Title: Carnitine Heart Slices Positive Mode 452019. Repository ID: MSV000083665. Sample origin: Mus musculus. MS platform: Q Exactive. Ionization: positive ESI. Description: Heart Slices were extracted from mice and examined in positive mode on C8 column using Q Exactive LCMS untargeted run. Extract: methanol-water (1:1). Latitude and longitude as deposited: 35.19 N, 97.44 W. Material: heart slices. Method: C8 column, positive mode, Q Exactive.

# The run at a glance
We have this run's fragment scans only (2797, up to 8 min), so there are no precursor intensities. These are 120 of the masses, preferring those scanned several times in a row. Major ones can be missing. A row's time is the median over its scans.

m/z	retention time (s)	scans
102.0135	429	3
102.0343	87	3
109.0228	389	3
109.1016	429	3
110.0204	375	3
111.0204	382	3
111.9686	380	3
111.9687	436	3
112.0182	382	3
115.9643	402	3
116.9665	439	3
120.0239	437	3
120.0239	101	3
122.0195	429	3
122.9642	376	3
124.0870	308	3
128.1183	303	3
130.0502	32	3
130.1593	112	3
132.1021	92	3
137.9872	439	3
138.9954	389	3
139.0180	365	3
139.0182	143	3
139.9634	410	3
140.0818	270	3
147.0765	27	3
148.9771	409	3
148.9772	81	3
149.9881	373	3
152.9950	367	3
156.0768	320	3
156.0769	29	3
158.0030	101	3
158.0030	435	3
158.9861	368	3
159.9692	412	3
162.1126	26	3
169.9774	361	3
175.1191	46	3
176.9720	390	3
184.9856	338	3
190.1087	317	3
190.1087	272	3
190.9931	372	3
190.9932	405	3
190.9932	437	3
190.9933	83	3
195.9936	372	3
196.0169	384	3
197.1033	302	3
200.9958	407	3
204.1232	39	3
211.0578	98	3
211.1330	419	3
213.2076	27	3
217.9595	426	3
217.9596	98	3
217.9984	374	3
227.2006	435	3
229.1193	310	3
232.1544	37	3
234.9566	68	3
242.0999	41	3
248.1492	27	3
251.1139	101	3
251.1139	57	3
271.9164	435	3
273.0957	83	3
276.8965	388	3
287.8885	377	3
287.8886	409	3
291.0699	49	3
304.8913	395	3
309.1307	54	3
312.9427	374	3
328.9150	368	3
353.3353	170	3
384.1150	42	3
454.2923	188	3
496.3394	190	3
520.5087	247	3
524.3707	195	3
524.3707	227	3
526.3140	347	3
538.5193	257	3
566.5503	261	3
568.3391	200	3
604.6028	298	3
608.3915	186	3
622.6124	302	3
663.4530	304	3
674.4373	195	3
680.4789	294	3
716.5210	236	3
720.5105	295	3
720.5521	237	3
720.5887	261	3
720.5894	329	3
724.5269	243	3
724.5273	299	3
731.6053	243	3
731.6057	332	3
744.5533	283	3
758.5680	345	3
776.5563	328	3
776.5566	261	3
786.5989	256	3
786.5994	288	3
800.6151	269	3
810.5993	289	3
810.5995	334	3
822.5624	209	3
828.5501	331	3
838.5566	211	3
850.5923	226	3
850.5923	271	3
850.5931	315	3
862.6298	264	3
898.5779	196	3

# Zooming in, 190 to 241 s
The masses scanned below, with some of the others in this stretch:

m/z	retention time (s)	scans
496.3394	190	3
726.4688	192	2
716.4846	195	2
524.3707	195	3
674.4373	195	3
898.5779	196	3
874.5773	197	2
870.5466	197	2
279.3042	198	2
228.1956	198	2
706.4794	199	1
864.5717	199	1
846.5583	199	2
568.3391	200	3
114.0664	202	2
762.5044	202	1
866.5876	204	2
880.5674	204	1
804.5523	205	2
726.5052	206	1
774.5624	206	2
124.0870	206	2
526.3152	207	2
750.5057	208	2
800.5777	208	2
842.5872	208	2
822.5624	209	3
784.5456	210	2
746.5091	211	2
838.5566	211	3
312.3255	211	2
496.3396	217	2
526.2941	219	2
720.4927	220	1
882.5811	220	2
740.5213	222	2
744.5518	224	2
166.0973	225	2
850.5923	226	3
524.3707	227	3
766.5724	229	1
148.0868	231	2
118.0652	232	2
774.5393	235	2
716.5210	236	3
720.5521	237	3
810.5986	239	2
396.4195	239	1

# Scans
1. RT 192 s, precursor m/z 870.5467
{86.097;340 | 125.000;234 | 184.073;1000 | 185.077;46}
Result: Best ion formula, uncertain: C46H81NO12P+. Confidence 0.76. Class: Glycerophospholipids.
Candidates, with the chance of each: CCCCCC(O)C=CC1C(=O)CC(O)C1CCCCCCC(=O)OC(COC(=O)CCCCCCCCc1oc(CCC)c(C)c1C)COP(=O)(O)OCC[N+](C)(C)C as [M+H]+: 0.15; CCCCCC(O)C=CC1C(=O)CC(O)C1CCCCCCC(=O)OCC(COP(=O)(O)OCC[N+](C)(C)C)OC(=O)CCCCCCCCc1oc(CCC)c(C)c1C as [M+H]+: 0.08; CCC=CCC(C=CC1C2CC(OO2)C1CC=CCCCC(=O)OC(COC(=O)CCCCCCCC=CCCCCCCCC)COP(=O)([O-])OCC[N+](C)(C)C)OO as [M+H]+: 0.03; other: 0.74
Peaks: m/z 86.097 C5H12N+; m/z 125.000 C2H6O4P+; m/z 184.073 C5H15NO4P+

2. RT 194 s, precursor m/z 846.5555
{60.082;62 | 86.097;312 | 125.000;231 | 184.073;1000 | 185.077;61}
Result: Small ions: 86.097 C5H12N+, 60.082 C3H10N+.

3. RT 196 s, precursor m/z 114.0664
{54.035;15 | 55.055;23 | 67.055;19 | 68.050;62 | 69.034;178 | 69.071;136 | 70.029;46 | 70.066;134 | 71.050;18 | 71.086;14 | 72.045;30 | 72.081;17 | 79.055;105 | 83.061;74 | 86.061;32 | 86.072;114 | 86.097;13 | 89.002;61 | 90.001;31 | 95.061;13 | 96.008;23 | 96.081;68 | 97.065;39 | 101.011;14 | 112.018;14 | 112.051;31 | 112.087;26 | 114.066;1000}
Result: Ion C4H8N3O+, likely [M+H]+ of C4H7N3O; structure open.

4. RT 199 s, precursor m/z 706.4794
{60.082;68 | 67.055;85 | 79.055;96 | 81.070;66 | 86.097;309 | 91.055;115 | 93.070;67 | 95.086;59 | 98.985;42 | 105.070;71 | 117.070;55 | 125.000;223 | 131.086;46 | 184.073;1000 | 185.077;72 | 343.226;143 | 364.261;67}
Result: Lipid: PC O-32:7 (C40H68NO7P, [M+H]+).
Peaks: m/z 60.082 C3H10N+; m/z 67.055 C5H7+; m/z 79.055 C6H7+; m/z 81.070 C6H9+; m/z 86.097 C5H12N+; m/z 91.055 C7H7+; m/z 93.070 C7H9+; m/z 95.086 C7H11+; m/z 98.985 H4O4P+; m/z 105.070 C8H9+; m/z 117.070 C9H9+; m/z 125.000 C2H6O4P+; m/z 131.086 C10H11+; m/z 184.073 C5H15NO4P+; m/z 343.226 C15H36O6P+; m/z 364.261 C18H39NO4P+

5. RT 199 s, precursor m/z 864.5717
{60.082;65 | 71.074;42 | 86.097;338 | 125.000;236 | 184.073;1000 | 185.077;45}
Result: The ion is C46H84NNaO10P+. Another ion of the same compound would help confirm this. Confidence 0.92.
Peaks: m/z 60.082 C3H10N+; m/z 86.097 C5H12N+

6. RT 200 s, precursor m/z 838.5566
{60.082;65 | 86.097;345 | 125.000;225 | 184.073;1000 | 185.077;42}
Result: Best ion formula, uncertain: C44H82NNaO10P+. Confidence 0.79. Class: Glycerophospholipids. Another ion of the same compound would help confirm this.
Peaks: m/z 60.082 C3H10N+; m/z 86.097 C5H12N+

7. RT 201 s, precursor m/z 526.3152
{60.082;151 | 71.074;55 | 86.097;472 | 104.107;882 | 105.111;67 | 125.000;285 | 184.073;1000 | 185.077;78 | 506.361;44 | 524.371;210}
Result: Probably LPS 18:0, C24H48NO9P, as [M+H]+. Confidence 0.83.
Peaks: m/z 60.082 C3H10N+; m/z 86.097 C5H12N+; m/z 104.107 C5H14NO+; m/z 125.000 C2H6O4P+; m/z 184.073 C5H15NO4P+

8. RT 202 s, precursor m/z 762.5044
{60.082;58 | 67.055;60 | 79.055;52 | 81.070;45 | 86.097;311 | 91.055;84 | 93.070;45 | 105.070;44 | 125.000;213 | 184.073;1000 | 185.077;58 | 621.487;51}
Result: The ion is C41H74NNaO8P+. Confidence 0.91. Class: Glycerophospholipids. Another ion of the same compound would help confirm this.
Peaks: m/z 60.082 C3H10N+; m/z 67.055 C5H7+; m/z 79.055 C6H7+; m/z 81.070 C6H9+; m/z 86.097 C5H12N+; m/z 91.055 C7H7+; m/z 93.070 C7H9+; m/z 105.070 C8H9+; m/z 621.487 C39H66NaO4+

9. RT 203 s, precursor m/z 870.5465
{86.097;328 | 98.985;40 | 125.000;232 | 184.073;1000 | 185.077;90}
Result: Best ion formula, uncertain: C46H81NO12P+. Confidence 0.76. Class: Glycerophospholipids.
Candidates, with the chance of each: CCCCCC(O)C=CC1C(=O)CC(O)C1CCCCCCC(=O)OC(COC(=O)CCCCCCCCc1oc(CCC)c(C)c1C)COP(=O)(O)OCC[N+](C)(C)C as [M+H]+: 0.15; CCCCCC(O)C=CC1C(=O)CC(O)C1CCCCCCC(=O)OCC(COP(=O)(O)OCC[N+](C)(C)C)OC(=O)CCCCCCCCc1oc(CCC)c(C)c1C as [M+H]+: 0.08; CCC=CCC(C=CC1C2CC(OO2)C1CC=CCCCC(=O)OC(COC(=O)CCCCCCCC=CCCCCCCCC)COP(=O)([O-])OCC[N+](C)(C)C)OO as [M+H]+: 0.03; other: 0.74
Peaks: m/z 86.097 C5H12N+; m/z 98.985 H4O4P+; m/z 125.000 C2H6O4P+; m/z 184.073 C5H15NO4P+

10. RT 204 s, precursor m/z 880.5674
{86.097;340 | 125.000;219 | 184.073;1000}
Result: Best ion formula, uncertain: C46H84NNaO11P+. Confidence 0.76. Class: Glycerophospholipids. Another ion of the same compound would help confirm this.
Peaks: m/z 86.097 C5H12N+

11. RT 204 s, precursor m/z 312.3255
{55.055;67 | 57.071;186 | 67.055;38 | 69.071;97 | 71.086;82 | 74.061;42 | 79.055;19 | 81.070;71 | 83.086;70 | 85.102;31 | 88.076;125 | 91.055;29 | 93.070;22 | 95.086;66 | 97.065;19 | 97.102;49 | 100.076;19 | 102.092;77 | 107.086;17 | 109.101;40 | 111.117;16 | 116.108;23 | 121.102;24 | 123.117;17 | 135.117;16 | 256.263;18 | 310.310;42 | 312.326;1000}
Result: The ion is C20H42NO+. Possibly formed in the source. Confidence 0.95.
Peaks: m/z 55.055 C4H7+; m/z 57.071 C4H9+; m/z 67.055 C5H7+; m/z 69.071 C5H9+; m/z 71.086 C5H11+; m/z 74.061 C3H8NO+; m/z 79.055 C6H7+; m/z 81.070 C6H9+; m/z 83.086 C6H11+; m/z 85.102 C6H13+; m/z 88.076 C4H10NO+; m/z 93.070 C7H9+; m/z 95.086 C7H11+; m/z 97.065 C6H9O+; m/z 97.102 C7H13+; m/z 100.076 C5H10NO+; m/z 102.092 C5H12NO+; m/z 107.086 C8H11+; m/z 109.101 C8H13+; m/z 111.117 C8H15+; m/z 116.108 C6H14NO+; m/z 121.102 C9H13+; m/z 123.117 C9H15+; m/z 135.117 C10H15+; m/z 312.326 C20H42NO+ (precursor)

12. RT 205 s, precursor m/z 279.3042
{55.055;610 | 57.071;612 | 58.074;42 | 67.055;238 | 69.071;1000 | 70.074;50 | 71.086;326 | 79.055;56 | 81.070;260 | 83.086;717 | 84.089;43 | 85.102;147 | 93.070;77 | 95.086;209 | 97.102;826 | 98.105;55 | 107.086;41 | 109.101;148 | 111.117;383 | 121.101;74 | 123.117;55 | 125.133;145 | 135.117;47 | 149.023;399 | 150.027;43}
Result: The ion is C20H39+. Confidence 1.00.
Peaks: m/z 55.055 C4H7+; m/z 57.071 C4H9+; m/z 67.055 C5H7+; m/z 69.071 C5H9+; m/z 71.086 C5H11+; m/z 81.070 C6H9+; m/z 83.086 C6H11+; m/z 85.102 C6H13+; m/z 95.086 C7H11+; m/z 97.102 C7H13+; m/z 109.101 C8H13+; m/z 111.117 C8H15+; m/z 123.117 C9H15+; m/z 125.133 C9H17+

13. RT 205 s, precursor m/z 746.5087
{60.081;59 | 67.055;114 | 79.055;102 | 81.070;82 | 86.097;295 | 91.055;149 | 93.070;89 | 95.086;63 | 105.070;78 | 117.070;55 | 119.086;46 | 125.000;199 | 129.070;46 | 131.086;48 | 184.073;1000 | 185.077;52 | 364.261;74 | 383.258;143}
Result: The ion is C41H74NNaO7P+. Confidence 0.96. Class: Glycerophospholipids. Another ion of the same compound would help confirm this.
Peaks: m/z 60.081 C3H10N+; m/z 67.055 C5H7+; m/z 79.055 C6H7+; m/z 81.070 C6H9+; m/z 86.097 C5H12N+; m/z 91.055 C7H7+; m/z 93.070 C7H9+; m/z 95.086 C7H11+; m/z 105.070 C8H9+; m/z 117.070 C9H9+; m/z 119.086 C9H11+; m/z 129.070 C10H9+; m/z 131.086 C10H11+

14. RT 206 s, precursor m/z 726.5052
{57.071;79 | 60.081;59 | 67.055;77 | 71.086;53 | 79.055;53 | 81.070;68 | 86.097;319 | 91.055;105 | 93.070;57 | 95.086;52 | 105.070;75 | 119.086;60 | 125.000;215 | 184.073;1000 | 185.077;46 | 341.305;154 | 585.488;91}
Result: The ion is C40H73NO8P+. Confidence 0.99. Class: Glycerophospholipids.
Peaks: m/z 57.071 C4H9+; m/z 60.081 C3H10N+; m/z 67.055 C5H7+; m/z 71.086 C5H11+; m/z 79.055 C6H7+; m/z 81.070 C6H9+; m/z 86.097 C5H12N+; m/z 91.055 C7H7+; m/z 93.070 C7H9+; m/z 95.086 C7H11+; m/z 105.070 C8H9+; m/z 119.086 C9H11+; m/z 125.000 C2H6O4P+; m/z 184.073 C5H15NO4P+; m/z 585.488 C38H65O4+

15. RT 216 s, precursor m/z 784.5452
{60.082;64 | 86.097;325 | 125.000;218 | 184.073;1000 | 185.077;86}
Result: Best ion formula, uncertain: C43H79NO9P+.
Peaks: m/z 60.082 C3H10N+; m/z 86.097 C5H12N+; m/z 125.000 C2H6O4P+; m/z 184.073 C5H15NO4P+

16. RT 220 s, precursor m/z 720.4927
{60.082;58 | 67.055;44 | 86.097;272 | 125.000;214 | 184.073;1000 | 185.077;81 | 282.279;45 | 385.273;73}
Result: Best ion formula, uncertain: C41H71NO7P+. Confidence 0.75. Class: Glycerophospholipids.
Peaks: m/z 60.082 C3H10N+; m/z 67.055 C5H7+; m/z 86.097 C5H12N+; m/z 125.000 C2H6O4P+; m/z 184.073 C5H15NO4P+

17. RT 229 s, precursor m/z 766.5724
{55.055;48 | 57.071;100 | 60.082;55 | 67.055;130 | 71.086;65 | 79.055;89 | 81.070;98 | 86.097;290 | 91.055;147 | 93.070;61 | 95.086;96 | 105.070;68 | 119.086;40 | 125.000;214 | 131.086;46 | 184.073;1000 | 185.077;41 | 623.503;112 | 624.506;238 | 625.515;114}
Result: ether phosphatidylcholine; PC O-36:5; C44H80NO7P; [M+H]+.
Peaks: m/z 55.055 C4H7+; m/z 57.071 C4H9+; m/z 60.082 C3H10N+; m/z 67.055 C5H7+; m/z 71.086 C5H11+; m/z 79.055 C6H7+; m/z 81.070 C6H9+; m/z 86.097 C5H12N+; m/z 91.055 C7H7+; m/z 93.070 C7H9+; m/z 95.086 C7H11+; m/z 105.070 C8H9+; m/z 119.086 C9H11+; m/z 125.000 C2H6O4P+; m/z 131.086 C10H11+; m/z 184.073 C5H15NO4P+

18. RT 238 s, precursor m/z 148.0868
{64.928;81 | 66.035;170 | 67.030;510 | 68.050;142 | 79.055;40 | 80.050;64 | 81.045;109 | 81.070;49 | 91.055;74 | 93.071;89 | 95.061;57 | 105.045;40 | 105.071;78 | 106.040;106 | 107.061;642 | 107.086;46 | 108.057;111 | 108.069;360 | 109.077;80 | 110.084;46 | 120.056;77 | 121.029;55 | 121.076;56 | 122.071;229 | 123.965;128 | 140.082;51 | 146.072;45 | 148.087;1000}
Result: The ion is C8H10N3+. Confidence 0.92.
Peaks: m/z 66.035 C4H4N+ (loss of C4H6N2); m/z 67.030 C3H3N2+ (loss of C5H7N); m/z 68.050 C4H6N+ (loss of C4H4N2); m/z 79.055 C6H7+ (loss of C2H3N3); m/z 80.050 C5H6N+ (loss of C3H4N2); m/z 81.045 C4H5N2+ (loss of C4H5N); m/z 81.070 C6H9+ (loss of C2HN3); m/z 91.055 C7H7+ (loss of CH3N3); m/z 93.071 C7H9+ (loss of CHN3); m/z 95.061 C5H7N2+ (loss of C3H3N); m/z 105.045 C6H5N2+ (loss of C2H5N); m/z 106.040 C5H4N3+ (loss of C3H6); m/z 107.061 C6H7N2+ (loss of C2H3N); m/z 108.069 C6H8N2+•; m/z 109.077 C6H9N2+ (loss of C2HN); m/z 120.056 C6H6N3+ (loss of C2H4); m/z 121.076 C7H9N2+ (loss of HCN); m/z 122.071 C6H8N3+ (loss of C2H2); m/z 148.087 C8H10N3+ (precursor)

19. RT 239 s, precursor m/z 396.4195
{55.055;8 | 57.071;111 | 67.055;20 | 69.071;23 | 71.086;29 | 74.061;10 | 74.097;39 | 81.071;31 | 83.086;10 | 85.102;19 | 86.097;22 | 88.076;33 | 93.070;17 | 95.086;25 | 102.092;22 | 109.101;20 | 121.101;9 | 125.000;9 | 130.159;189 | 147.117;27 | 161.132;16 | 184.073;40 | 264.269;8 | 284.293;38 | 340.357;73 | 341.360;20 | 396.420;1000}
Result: Ion C26H54NO+, likely [M+H]+ of C26H53NO; structure open. Confidence 0.91.
Candidates for C26H53NO [M+H]+, with the chance of each: N,N-dibutyloctadecanamide, CCCCCCCCCCCCCCCCCC(=O)N(CCCC)CCCC: 0.21; N,N-bis(2-methylpropyl)octadecanamide, CCCCCCCCCCCCCCCCCC(=O)N(CC(C)C)CC(C)C: 0.04; other: 0.75
Peaks: m/z 55.055 C4H7+; m/z 57.071 C4H9+; m/z 67.055 C5H7+; m/z 69.071 C5H9+; m/z 71.086 C5H11+; m/z 74.061 C3H8NO+; m/z 74.097 C4H12N+; m/z 81.071 C6H9+; m/z 83.086 C6H11+; m/z 85.102 C6H13+; m/z 86.097 C5H12N+; m/z 88.076 C4H10NO+; m/z 93.070 C7H9+; m/z 95.086 C7H11+; m/z 102.092 C5H12NO+; m/z 109.101 C8H13+; m/z 121.101 C9H13+; m/z 130.159 C8H20N+; m/z 340.357 C22H46NO+ (loss of C4H8); m/z 396.420 C26H54NO+ (precursor)

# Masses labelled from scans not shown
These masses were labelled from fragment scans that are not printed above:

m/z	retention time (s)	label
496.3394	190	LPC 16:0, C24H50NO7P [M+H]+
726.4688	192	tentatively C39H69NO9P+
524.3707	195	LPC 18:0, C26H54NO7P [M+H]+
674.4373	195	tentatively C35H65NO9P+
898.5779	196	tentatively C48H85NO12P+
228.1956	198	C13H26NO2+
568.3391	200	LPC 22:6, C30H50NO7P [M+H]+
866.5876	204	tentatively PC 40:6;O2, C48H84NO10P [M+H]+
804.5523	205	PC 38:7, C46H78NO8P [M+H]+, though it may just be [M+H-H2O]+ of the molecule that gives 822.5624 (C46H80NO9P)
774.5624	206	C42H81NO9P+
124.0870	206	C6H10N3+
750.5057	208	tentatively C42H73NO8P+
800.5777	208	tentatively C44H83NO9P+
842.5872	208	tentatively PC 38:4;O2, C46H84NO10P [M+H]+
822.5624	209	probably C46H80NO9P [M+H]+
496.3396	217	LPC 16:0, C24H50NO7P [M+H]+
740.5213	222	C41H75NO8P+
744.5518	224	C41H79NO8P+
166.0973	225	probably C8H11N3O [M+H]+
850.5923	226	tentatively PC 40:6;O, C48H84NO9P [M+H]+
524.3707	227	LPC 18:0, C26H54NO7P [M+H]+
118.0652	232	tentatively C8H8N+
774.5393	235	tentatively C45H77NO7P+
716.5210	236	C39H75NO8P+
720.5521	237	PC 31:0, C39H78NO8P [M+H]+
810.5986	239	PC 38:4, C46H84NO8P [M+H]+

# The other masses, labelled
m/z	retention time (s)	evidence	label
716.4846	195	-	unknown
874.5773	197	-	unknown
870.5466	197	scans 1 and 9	tentatively C46H81NO12P+
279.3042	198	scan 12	C20H39+
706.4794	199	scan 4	PC O-32:7, C40H68NO7P [M+H]+
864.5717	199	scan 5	probably C46H84NNaO10P+
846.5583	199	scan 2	unknown
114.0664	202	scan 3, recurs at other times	probably C4H7N3O [M+H]+ (perhaps background, or a peak's tail)
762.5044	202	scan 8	probably C41H74NNaO8P+
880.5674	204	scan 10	tentatively C46H84NNaO11P+
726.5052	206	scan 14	C40H73NO8P+
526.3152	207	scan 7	likely LPS 18:0, C24H48NO9P [M+H]+
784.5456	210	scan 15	tentatively C43H79NO9P+
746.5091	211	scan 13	probably C41H74NNaO7P+
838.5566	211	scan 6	tentatively C44H82NNaO10P+
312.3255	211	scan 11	C20H42NO+
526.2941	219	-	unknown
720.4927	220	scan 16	tentatively C41H71NO7P+
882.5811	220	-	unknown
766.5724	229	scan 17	PC O-36:5, C44H80NO7P [M+H]+
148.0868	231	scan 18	C8H10N3+
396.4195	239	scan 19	probably C26H53NO [M+H]+